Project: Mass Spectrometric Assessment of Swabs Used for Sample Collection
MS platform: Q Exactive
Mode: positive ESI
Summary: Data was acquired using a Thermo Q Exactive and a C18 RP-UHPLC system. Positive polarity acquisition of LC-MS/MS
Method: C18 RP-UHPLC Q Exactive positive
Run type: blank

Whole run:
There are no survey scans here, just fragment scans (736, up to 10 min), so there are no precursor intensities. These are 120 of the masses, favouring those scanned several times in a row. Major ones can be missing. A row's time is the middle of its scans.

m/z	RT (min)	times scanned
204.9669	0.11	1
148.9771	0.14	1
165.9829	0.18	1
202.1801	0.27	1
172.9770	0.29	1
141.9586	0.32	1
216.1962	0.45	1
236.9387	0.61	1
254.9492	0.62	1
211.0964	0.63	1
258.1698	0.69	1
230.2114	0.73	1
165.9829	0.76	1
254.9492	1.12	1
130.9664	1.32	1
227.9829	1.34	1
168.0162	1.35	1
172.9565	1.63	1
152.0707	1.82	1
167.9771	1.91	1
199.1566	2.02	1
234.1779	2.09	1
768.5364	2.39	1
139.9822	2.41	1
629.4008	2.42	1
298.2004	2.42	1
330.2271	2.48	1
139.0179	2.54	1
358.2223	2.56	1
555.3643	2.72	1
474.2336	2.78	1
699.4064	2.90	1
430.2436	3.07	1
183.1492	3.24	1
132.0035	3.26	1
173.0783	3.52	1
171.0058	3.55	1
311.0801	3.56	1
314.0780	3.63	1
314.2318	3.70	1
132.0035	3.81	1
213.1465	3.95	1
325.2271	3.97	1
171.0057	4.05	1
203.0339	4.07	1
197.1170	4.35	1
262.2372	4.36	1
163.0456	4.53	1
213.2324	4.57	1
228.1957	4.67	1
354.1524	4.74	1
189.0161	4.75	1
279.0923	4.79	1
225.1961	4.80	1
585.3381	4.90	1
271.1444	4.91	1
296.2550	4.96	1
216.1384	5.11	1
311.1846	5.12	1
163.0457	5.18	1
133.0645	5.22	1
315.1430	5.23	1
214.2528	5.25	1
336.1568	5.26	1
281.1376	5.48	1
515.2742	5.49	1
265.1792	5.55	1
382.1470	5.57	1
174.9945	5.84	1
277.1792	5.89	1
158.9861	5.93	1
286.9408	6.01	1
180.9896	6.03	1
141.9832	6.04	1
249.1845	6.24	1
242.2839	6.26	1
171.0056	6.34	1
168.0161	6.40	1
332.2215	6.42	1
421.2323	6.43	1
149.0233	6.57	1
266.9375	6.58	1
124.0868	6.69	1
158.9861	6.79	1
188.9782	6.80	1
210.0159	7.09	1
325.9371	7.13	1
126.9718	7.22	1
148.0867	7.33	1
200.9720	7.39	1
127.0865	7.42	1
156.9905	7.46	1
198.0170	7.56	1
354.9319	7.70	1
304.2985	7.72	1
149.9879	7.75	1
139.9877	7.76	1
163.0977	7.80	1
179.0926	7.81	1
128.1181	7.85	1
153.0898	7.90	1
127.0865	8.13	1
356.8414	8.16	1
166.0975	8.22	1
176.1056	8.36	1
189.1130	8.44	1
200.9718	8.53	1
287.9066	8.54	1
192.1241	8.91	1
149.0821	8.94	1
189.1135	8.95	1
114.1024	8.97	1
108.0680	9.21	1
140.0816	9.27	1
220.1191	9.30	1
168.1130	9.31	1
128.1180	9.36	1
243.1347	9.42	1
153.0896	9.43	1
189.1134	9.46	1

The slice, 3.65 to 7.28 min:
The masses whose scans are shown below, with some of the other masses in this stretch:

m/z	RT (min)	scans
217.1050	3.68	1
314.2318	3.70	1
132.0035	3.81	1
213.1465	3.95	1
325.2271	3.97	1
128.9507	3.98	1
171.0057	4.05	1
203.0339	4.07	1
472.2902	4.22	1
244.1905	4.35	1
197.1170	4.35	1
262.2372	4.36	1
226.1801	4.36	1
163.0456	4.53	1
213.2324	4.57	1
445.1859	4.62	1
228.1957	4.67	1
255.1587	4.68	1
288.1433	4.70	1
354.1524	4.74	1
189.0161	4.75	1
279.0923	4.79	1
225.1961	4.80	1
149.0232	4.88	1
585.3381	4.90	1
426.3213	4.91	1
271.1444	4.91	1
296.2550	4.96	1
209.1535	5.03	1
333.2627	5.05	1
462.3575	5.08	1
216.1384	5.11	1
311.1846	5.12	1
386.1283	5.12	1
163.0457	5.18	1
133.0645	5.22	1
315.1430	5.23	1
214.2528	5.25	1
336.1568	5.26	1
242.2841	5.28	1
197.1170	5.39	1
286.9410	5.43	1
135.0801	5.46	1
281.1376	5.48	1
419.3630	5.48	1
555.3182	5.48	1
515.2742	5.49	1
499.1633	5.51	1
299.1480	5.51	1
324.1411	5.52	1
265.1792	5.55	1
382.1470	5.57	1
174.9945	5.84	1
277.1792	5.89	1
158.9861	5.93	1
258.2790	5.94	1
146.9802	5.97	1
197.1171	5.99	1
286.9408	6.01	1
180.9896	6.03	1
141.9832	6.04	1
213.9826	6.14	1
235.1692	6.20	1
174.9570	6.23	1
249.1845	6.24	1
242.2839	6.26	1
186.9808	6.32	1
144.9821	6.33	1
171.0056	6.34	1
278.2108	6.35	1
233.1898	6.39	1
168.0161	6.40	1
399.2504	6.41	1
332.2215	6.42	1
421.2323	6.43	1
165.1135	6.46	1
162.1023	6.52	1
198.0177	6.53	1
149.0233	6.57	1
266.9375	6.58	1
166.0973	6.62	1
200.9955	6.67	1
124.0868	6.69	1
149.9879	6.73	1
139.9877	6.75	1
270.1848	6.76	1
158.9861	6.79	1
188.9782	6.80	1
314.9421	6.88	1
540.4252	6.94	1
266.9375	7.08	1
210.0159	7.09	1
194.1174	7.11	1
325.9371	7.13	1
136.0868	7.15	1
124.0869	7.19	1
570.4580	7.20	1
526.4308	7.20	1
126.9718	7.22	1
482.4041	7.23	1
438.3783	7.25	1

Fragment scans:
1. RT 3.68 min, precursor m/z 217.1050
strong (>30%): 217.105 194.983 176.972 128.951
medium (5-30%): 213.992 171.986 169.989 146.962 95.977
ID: Likely inorganic or metal-containing ion. Estimated probability 0.80.

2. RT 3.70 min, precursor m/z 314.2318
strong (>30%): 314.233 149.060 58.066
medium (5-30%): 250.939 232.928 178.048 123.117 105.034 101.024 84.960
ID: The ion is C17H32NO4+. A better scan would help confirm this. Estimated probability 0.93.

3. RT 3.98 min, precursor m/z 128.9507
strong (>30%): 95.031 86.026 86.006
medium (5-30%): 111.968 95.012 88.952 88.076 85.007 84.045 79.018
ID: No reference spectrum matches. Formula: undetermined.

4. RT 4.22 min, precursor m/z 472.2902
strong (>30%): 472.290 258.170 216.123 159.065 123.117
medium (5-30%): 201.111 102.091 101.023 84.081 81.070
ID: Ion formula probably C24H42NO8+. This ion alone may not settle the call. Estimated probability 0.71.

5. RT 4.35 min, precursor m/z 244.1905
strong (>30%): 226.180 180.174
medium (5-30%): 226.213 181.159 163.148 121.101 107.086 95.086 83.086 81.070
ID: Likely formula C13H25NO3 ([M+H]+, ion C13H26NO3+). Estimated probability 0.98. Class: Fatty Acyls.
Candidates for C13H25NO3 [M+H]+, with the chance of each:
  0.21 13-amino-13-oxotridecanoic acid, NC(=O)CCCCCCCCCCCC(=O)O (in silico)
  0.79 something else

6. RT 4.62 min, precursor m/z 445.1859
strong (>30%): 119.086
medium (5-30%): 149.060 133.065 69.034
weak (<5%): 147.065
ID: Peaks explained: 119.086 C9H11+, 69.034 C4H5O+. Likely formula C24H28O8 ([M+H]+, ion C24H29O8+). Estimated probability 0.87.

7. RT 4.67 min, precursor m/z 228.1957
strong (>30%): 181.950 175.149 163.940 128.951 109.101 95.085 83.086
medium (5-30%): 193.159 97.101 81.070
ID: The ion is C13H26NO2+. Estimated probability 1.00.

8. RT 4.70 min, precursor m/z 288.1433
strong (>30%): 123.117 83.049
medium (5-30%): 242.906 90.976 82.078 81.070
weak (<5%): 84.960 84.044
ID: Ion formula probably C13H22NO6+. Estimated probability 0.51.

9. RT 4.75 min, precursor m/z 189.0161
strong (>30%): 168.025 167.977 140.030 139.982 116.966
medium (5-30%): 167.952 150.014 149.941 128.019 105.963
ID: Likely inorganic or metal-containing ion. Estimated probability 0.80.

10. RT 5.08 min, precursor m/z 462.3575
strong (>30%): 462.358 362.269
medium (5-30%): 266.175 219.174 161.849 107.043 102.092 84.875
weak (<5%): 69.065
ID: Likely formula C28H47NO4 ([M+H]+, ion C28H48NO4+). Estimated probability 0.96.
Candidates for C28H47NO4 [M+H]+, with the chance of each:
  0.21 CC(C)(C)c1cc(CCC(=O)OCCN2C(C)(C)CC(O)CC2(C)C)cc(C(C)(C)C)c1O (in silico)
  0.04 CC(C)(C)c1cc(CCC(=O)OC2CC(C)(C)N(CCO)C(C)(C)C2)cc(C(C)(C)C)c1O
  0.04 CCCCc1cc(CCC(=O)OCCN2C(C)(C)CC(O)CC2(C)C)cc(CCCC)c1O
  0.71 something else

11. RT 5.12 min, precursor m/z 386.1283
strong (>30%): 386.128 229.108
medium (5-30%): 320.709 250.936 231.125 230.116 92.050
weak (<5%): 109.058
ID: Likely formula C18H19N5O3S ([M+H]+, ion C18H20N5O3S+). Estimated probability 0.95. Class: Benzene and substituted derivatives.
Candidates for C18H19N5O3S [M+H]+, with the chance of each:
  0.11 Nc1ccc(S(=O)(=O)Nc2nc3ccccc3nc2N2CCOCC2)cc1
  0.89 something else

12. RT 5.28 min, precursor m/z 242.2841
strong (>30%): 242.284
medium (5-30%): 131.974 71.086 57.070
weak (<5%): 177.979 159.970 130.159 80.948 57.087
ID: The ion is C16H36N+. Estimated probability 1.00. Class: Organonitrogen compounds.

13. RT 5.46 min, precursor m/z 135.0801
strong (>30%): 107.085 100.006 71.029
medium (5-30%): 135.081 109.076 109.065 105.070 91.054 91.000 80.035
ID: Likely formula C9H10O ([M+H]+, ion C9H11O+). Estimated probability 0.95. Class: Benzene and substituted derivatives.
Candidates for C9H10O [M+H]+, with the chance of each:
  0.15 2,4-Dimethylbenzaldehyde, Cc1ccc(C=O)c(C)c1
  0.09 3,4-Dimethylbenzaldehyde, Cc1ccc(C=O)cc1C
  0.05 3,5-Dimethylbenzaldehyde, Cc1cc(C)cc(C=O)c1
  0.04 2,3-Dimethylbenzaldehyde, Cc1cccc(C=O)c1C
  0.67 something else

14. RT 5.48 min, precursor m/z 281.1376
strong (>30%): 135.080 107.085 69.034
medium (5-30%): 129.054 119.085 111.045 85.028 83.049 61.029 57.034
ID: Fragment formulas: 135.080 C9H11O+, 119.085 C9H11+, 107.085 C8H11+, 85.028 C4H5O2+, 83.049 C5H7O+, 69.034 C4H5O+. The ion is C15H21O5+. Estimated probability 1.00.
Candidates for C15H22O6 [M+H-H2O]+, with the chance of each:
  0.27 Cc1ccc(C2OC(CO)C(O)C(C(O)CO)O2)cc1C
  0.09 Cc1ccc(C2OCC(O)C(C(O)C(O)CO)O2)cc1C
  0.07 Cc1ccc(C2OCC(O)C(C(O)C(O)CO)O2)c(C)c1
  0.57 something else

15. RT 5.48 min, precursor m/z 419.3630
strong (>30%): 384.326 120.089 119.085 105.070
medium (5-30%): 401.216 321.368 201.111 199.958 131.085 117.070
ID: Ion formula probably C26H47N2O2+. Estimated probability 0.82.
Candidates for C26H46N2O2 [M+H]+, with the chance of each:
  0.14 CC(CCC(=O)NCCN)C1CCC2C3CCC4CC(O)CCC4(C)C3CCC12C
  0.03 CC(CCC(=O)NCCN)C1CCC2C3C(O)CC4CCCCC4(C)C3CCC12C (in silico)
  0.83 something else

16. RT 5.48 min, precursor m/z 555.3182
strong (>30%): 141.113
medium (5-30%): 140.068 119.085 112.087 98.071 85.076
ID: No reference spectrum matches. Formula: undetermined.

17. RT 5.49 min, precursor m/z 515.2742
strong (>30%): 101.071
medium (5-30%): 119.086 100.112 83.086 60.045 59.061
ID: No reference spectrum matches. Candidate ion formulas, none certain: C28H39N2O7+ 0.33.

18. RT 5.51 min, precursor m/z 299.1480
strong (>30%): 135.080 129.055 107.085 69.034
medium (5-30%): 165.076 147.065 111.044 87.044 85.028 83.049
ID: Likely formula C15H22O6 ([M+H]+, ion C15H23O6+). Estimated probability 0.98.
Candidates for C15H22O6 [M+H]+, with the chance of each:
  0.14 Cc1ccc(C2OCC(O)C(C(O)C(O)CO)O2)cc1C
  0.11 Cc1ccc(C2OC(CO)C(O)C(C(O)CO)O2)cc1C
  0.05 Cc1ccc(C2OCC(O)C(C(O)C(O)CO)O2)c(C)c1
  0.70 something else

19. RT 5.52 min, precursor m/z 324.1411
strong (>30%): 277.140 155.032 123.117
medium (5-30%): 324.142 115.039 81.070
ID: Likely formula C14H23NO6 ([M+Na]+, ion C14H23NNaO6+). Estimated probability 0.97. Class: Fatty Acyls.

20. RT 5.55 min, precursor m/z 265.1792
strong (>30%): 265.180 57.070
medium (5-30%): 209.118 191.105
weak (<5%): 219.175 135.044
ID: Assigned ions: 219.175 C15H23O+, 209.118 C12H17O3+, 135.044 C8H7O2+, 57.070 C4H9+. The ion is C16H25O3+. Estimated probability 1.00.

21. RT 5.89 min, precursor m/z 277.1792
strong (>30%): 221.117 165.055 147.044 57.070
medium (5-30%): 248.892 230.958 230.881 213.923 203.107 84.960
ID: Likely formula C17H24O3 ([M+H]+, ion C17H25O3+). Estimated probability 0.98. Class: Cinnamic acids and derivatives.
Candidates for C17H24O3 [M+H]+, with the chance of each:
  0.58 3,5-Di-tert-butyl-4-hydroxycinnamic acid, (E)-, CC(C)(C)c1cc(C=CC(=O)O)cc(C(C)(C)C)c1O
  0.04 6,8-ditert-butyl-2-hydroxy-2,3-dihydrochromen-4-one, CC(C)(C)c1cc2c(c(C(C)(C)C)c1)OC(O)CC2=O
  0.38 something else

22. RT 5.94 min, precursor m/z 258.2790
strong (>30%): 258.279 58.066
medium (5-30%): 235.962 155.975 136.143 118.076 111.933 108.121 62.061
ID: Assigned product ions: 62.061 C2H8NO+, 58.066 C3H8N+. The ion is C16H36NO+. Estimated probability 0.93.

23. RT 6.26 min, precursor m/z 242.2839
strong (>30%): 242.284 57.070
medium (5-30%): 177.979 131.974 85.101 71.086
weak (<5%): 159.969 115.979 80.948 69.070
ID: The ion is C16H36N+. Estimated probability 1.00. Class: Organonitrogen compounds.

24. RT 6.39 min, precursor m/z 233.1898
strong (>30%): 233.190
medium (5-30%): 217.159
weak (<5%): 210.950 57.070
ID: Likely formula C16H24O ([M+H]+, ion C16H25O+). Estimated probability 0.72.

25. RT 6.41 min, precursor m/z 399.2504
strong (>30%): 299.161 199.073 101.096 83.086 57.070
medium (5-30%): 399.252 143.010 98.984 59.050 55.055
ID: Likely Tri(butoxyethyl)phosphate, CCCCOCCOP(=O)(OCCOCCCC)OCCOCCCC (C18H39O7P, [M+H]+). Estimated probability 0.84. Class: Organic phosphoric acids and derivatives.
Candidates for C18H39O7P [M+H]+, with the chance of each:
  0.84 Tri(butoxyethyl)phosphate, CCCCOCCOP(=O)(OCCOCCCC)OCCOCCCC
  0.16 something else

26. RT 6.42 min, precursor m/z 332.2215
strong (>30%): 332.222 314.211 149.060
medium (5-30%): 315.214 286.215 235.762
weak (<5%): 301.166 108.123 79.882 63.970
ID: Assigned ions: 314.211 C20H28NO2+, 149.060 C9H9O2+. Ion formula probably C20H30NO3+. Estimated probability 0.84.

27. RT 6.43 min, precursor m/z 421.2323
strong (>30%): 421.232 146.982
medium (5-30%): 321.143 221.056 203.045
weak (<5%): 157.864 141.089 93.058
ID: Appears at about the same time as scan 25, and together they fit one molecule, C18H39O7P, as [M+H]+ there and [M+Na]+ here. The ion is then C18H39NaO7P+.
Candidates for C18H39O7P [M+Na]+, with the chance of each:
  0.15 Tri(butoxyethyl)phosphate, CCCCOCCOP(=O)(OCCOCCCC)OCCOCCCC
  0.85 something else

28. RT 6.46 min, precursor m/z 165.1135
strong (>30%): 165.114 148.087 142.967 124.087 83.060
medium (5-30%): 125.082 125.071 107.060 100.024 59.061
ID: The ion is C8H13N4+. Estimated probability 0.91.

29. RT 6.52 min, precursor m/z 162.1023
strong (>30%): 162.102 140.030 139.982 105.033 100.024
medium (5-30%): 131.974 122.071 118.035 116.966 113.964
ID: Ion formula probably C9H12N3+. This spectrum alone may not be enough to confirm it. Much of the strong signal is not assigned to this ion.

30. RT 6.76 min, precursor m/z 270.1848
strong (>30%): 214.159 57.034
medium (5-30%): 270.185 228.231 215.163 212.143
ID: Fragment formulas: 214.159 C15H20N+, 212.143 C15H18N+, 57.034 C3H5O+. Likely formula C18H23NO ([M+H]+, ion C18H24NO+). Estimated probability 0.96.

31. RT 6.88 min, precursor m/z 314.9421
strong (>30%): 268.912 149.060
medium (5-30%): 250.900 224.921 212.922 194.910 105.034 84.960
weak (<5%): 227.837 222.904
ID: Likely inorganic or metal-containing ion. Estimated probability 0.80.

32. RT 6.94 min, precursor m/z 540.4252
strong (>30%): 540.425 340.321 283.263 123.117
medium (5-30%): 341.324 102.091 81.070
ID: The ion is C31H58NO6+. Estimated probability 0.99. Class: Fatty Acyls.

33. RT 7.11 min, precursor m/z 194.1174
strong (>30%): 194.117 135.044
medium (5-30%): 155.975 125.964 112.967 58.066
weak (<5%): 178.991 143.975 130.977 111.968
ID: The ion is C11H16NO2+. Estimated probability 0.97.

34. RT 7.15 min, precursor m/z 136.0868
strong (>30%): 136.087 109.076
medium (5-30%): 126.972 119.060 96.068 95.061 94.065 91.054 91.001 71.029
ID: Assigned ions: 119.060 C7H7N2+, 109.076 C6H9N2+, 95.061 C5H7N2+, 94.065 C6H8N+. The ion is C7H10N3+. Estimated probability 1.00.

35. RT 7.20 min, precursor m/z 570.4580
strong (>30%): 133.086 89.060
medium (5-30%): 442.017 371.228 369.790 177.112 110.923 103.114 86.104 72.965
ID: Assigned product ions: 371.228 C16H35O9+, 177.112 C8H17O4+, 133.086 C6H13O3+, 89.060 C4H9O2+. Likely formula C29H60O9 ([M+NH4]+, ion C29H64NO9+). Estimated probability 0.93. Class: Organooxygen compounds.
Candidates for C29H60O9 [M+NH4]+, with the chance of each:
  0.26 CCCCCCCCCCCC(C)OCCOCCOCCOCCOCCOCCOCCOCCO
  0.14 CCCCCCCCCCCCCOCCOCCOCCOCCOCCOCCOCCOCCO
  0.04 CCCCCCCCCCC(CC)OCCOCCOCCOCCOCCOCCOCCOCCO (in silico)
  0.03 CCCCCCC(CCCCCC)OCCOCCOCCOCCOCCOCCOCCOCCO (in silico)
  0.53 something else

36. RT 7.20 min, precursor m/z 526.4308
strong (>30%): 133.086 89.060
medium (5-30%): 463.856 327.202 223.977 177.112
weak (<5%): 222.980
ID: Likely formula C27H56O8 ([M+NH4]+, ion C27H60NO8+). Estimated probability 0.98. Class: Organooxygen compounds.
Candidates for C27H56O8 [M+NH4]+, with the chance of each:
  0.19 CCCCCCCCCCCCCOCCOCCOCCOCCOCCOCCOCCO
  0.10 CCCCCCCCCCCC(C)OCCOCCOCCOCCOCCOCCOCCO (in silico)
  0.71 something else

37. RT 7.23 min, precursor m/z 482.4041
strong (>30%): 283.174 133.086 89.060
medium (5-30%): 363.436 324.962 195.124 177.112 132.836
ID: Likely formula C25H52O7 ([M+NH4]+, ion C25H56NO7+). Estimated probability 0.93. Class: Organooxygen compounds.
Candidates for C25H52O7 [M+NH4]+, with the chance of each:
  0.28 CCCCCCCCCCCCCOCCOCCOCCOCCOCCOCCO
  0.06 CCCCCCCCCCCC(C)OCCOCCOCCOCCOCCOCCO (in silico)
  0.66 something else

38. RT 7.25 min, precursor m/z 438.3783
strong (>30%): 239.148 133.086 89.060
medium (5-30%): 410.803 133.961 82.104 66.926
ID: Likely formula C23H48O6 ([M+NH4]+, ion C23H52NO6+). Estimated probability 0.88. Class: Organooxygen compounds.
Candidates for C23H48O6 [M+NH4]+, with the chance of each:
  0.13 2-[2-[2-[2-(2-tridecoxyethoxy)ethoxy]ethoxy]ethoxy]ethanol, CCCCCCCCCCCCCOCCOCCOCCOCCOCCO
  0.08 CCCCCCCCCCCC(C)OCCOCCOCCOCCOCCO (in silico)
  0.03 CCCCCCCC(CCCCC)OCCOCCOCCOCCOCCO
  0.76 something else

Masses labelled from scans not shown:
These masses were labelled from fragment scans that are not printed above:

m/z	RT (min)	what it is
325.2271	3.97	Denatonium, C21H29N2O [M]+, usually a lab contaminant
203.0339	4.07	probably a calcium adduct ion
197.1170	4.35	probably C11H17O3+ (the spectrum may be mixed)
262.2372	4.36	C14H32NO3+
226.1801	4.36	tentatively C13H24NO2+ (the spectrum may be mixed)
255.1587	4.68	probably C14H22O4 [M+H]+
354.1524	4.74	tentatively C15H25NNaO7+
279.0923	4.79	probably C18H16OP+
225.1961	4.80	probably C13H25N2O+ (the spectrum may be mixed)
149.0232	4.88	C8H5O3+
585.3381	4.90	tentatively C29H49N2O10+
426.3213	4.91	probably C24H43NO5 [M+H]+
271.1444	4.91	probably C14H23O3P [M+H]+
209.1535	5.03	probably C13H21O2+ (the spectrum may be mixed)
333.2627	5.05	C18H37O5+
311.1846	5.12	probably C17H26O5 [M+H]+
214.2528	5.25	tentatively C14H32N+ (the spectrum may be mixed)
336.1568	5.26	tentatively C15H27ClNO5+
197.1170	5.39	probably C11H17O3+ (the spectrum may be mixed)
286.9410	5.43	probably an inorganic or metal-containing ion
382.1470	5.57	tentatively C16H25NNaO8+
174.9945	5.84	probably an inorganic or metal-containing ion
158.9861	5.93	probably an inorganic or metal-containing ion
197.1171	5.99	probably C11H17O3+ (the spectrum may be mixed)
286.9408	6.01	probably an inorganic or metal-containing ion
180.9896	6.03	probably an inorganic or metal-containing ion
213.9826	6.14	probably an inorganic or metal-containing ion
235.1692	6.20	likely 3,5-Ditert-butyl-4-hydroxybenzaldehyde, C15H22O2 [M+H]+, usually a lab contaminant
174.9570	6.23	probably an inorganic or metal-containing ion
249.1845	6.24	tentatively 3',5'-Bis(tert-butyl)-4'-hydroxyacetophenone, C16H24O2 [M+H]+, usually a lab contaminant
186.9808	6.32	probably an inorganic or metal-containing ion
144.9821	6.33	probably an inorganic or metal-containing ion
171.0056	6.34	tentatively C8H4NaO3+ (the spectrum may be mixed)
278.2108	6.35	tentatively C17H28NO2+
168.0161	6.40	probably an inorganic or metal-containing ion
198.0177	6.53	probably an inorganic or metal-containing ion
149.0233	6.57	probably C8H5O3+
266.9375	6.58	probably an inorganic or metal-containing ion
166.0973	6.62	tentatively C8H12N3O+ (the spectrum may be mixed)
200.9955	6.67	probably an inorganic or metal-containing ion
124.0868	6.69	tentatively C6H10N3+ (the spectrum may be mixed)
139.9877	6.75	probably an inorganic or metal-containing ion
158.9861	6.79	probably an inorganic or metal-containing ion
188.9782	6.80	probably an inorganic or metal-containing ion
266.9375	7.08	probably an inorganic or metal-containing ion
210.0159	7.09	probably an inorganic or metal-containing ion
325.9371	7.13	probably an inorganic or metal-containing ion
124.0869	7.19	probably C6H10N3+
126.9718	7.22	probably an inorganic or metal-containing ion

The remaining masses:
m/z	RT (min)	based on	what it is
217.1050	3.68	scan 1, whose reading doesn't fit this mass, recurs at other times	no label (perhaps background, or a peak's tail)
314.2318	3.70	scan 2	probably C17H32NO4+
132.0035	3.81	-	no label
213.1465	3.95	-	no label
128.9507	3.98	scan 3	no label
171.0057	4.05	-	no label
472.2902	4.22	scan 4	tentatively C24H42NO8+
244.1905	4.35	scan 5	probably C13H25NO3 [M+H]+
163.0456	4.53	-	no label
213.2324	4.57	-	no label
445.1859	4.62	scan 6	probably C24H28O8 [M+H]+
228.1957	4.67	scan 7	C13H26NO2+
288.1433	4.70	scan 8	tentatively C13H22NO6+
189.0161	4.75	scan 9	probably an inorganic or metal-containing ion
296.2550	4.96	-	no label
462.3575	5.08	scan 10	probably C28H47NO4 [M+H]+
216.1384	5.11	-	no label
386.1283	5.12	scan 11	probably C18H19N5O3S [M+H]+
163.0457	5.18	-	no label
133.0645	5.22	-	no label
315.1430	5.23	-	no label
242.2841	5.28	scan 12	C16H36N+
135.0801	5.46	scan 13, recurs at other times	probably C9H10O [M+H]+ (perhaps background, or a peak's tail)
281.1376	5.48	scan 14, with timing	probably [M+H-H2O]+ of the molecule that gives 299.1480 (C15H22O6)
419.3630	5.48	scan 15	tentatively C26H47N2O2+
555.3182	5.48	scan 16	no label
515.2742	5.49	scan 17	no label
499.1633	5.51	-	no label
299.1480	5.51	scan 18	probably C15H22O6 [M+H]+
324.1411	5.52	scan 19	probably C14H23NO6 [M+Na]+
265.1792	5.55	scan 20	C16H25O3+
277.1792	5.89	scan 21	probably C17H24O3 [M+H]+
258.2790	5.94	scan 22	C16H36NO+
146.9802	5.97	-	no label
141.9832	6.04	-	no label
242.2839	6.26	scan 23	C16H36N+
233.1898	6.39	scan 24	probably C16H24O [M+H]+
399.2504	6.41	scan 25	likely Tri(butoxyethyl)phosphate, C18H39O7P [M+H]+, usually a lab contaminant
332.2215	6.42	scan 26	tentatively C20H30NO3+
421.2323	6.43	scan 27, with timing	probably [M+Na]+ of the molecule that gives 399.2504 (likely Tri(butoxyethyl)phosphate), usually a lab contaminant
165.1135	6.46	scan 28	C8H13N4+
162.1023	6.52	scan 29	tentatively C9H12N3+ (the spectrum may be mixed)
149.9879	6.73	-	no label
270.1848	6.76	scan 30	probably C18H23NO [M+H]+
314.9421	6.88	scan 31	probably an inorganic or metal-containing ion
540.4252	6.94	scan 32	C31H58NO6+
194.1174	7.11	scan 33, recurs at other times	C11H16NO2+ (perhaps background, or a peak's tail)
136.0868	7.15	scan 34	C7H10N3+
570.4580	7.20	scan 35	probably C29H60O9 [M+NH4]+
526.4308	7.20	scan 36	probably C27H56O8 [M+NH4]+
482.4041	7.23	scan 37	probably C25H52O7 [M+NH4]+
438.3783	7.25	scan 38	probably C23H48O6 [M+NH4]+

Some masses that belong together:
- At 5.51 min, 2 masses probably come from one molecule, C15H22O6: 299.1480 [M+H]+ and 281.1376 [M+H-H2O]+.
- At 6.41 min, 2 masses probably come from one molecule, likely Tri(butoxyethyl)phosphate (C18H39O7P), usually a lab contaminant: 399.2504 [M+H]+ and 421.2323 [M+Na]+.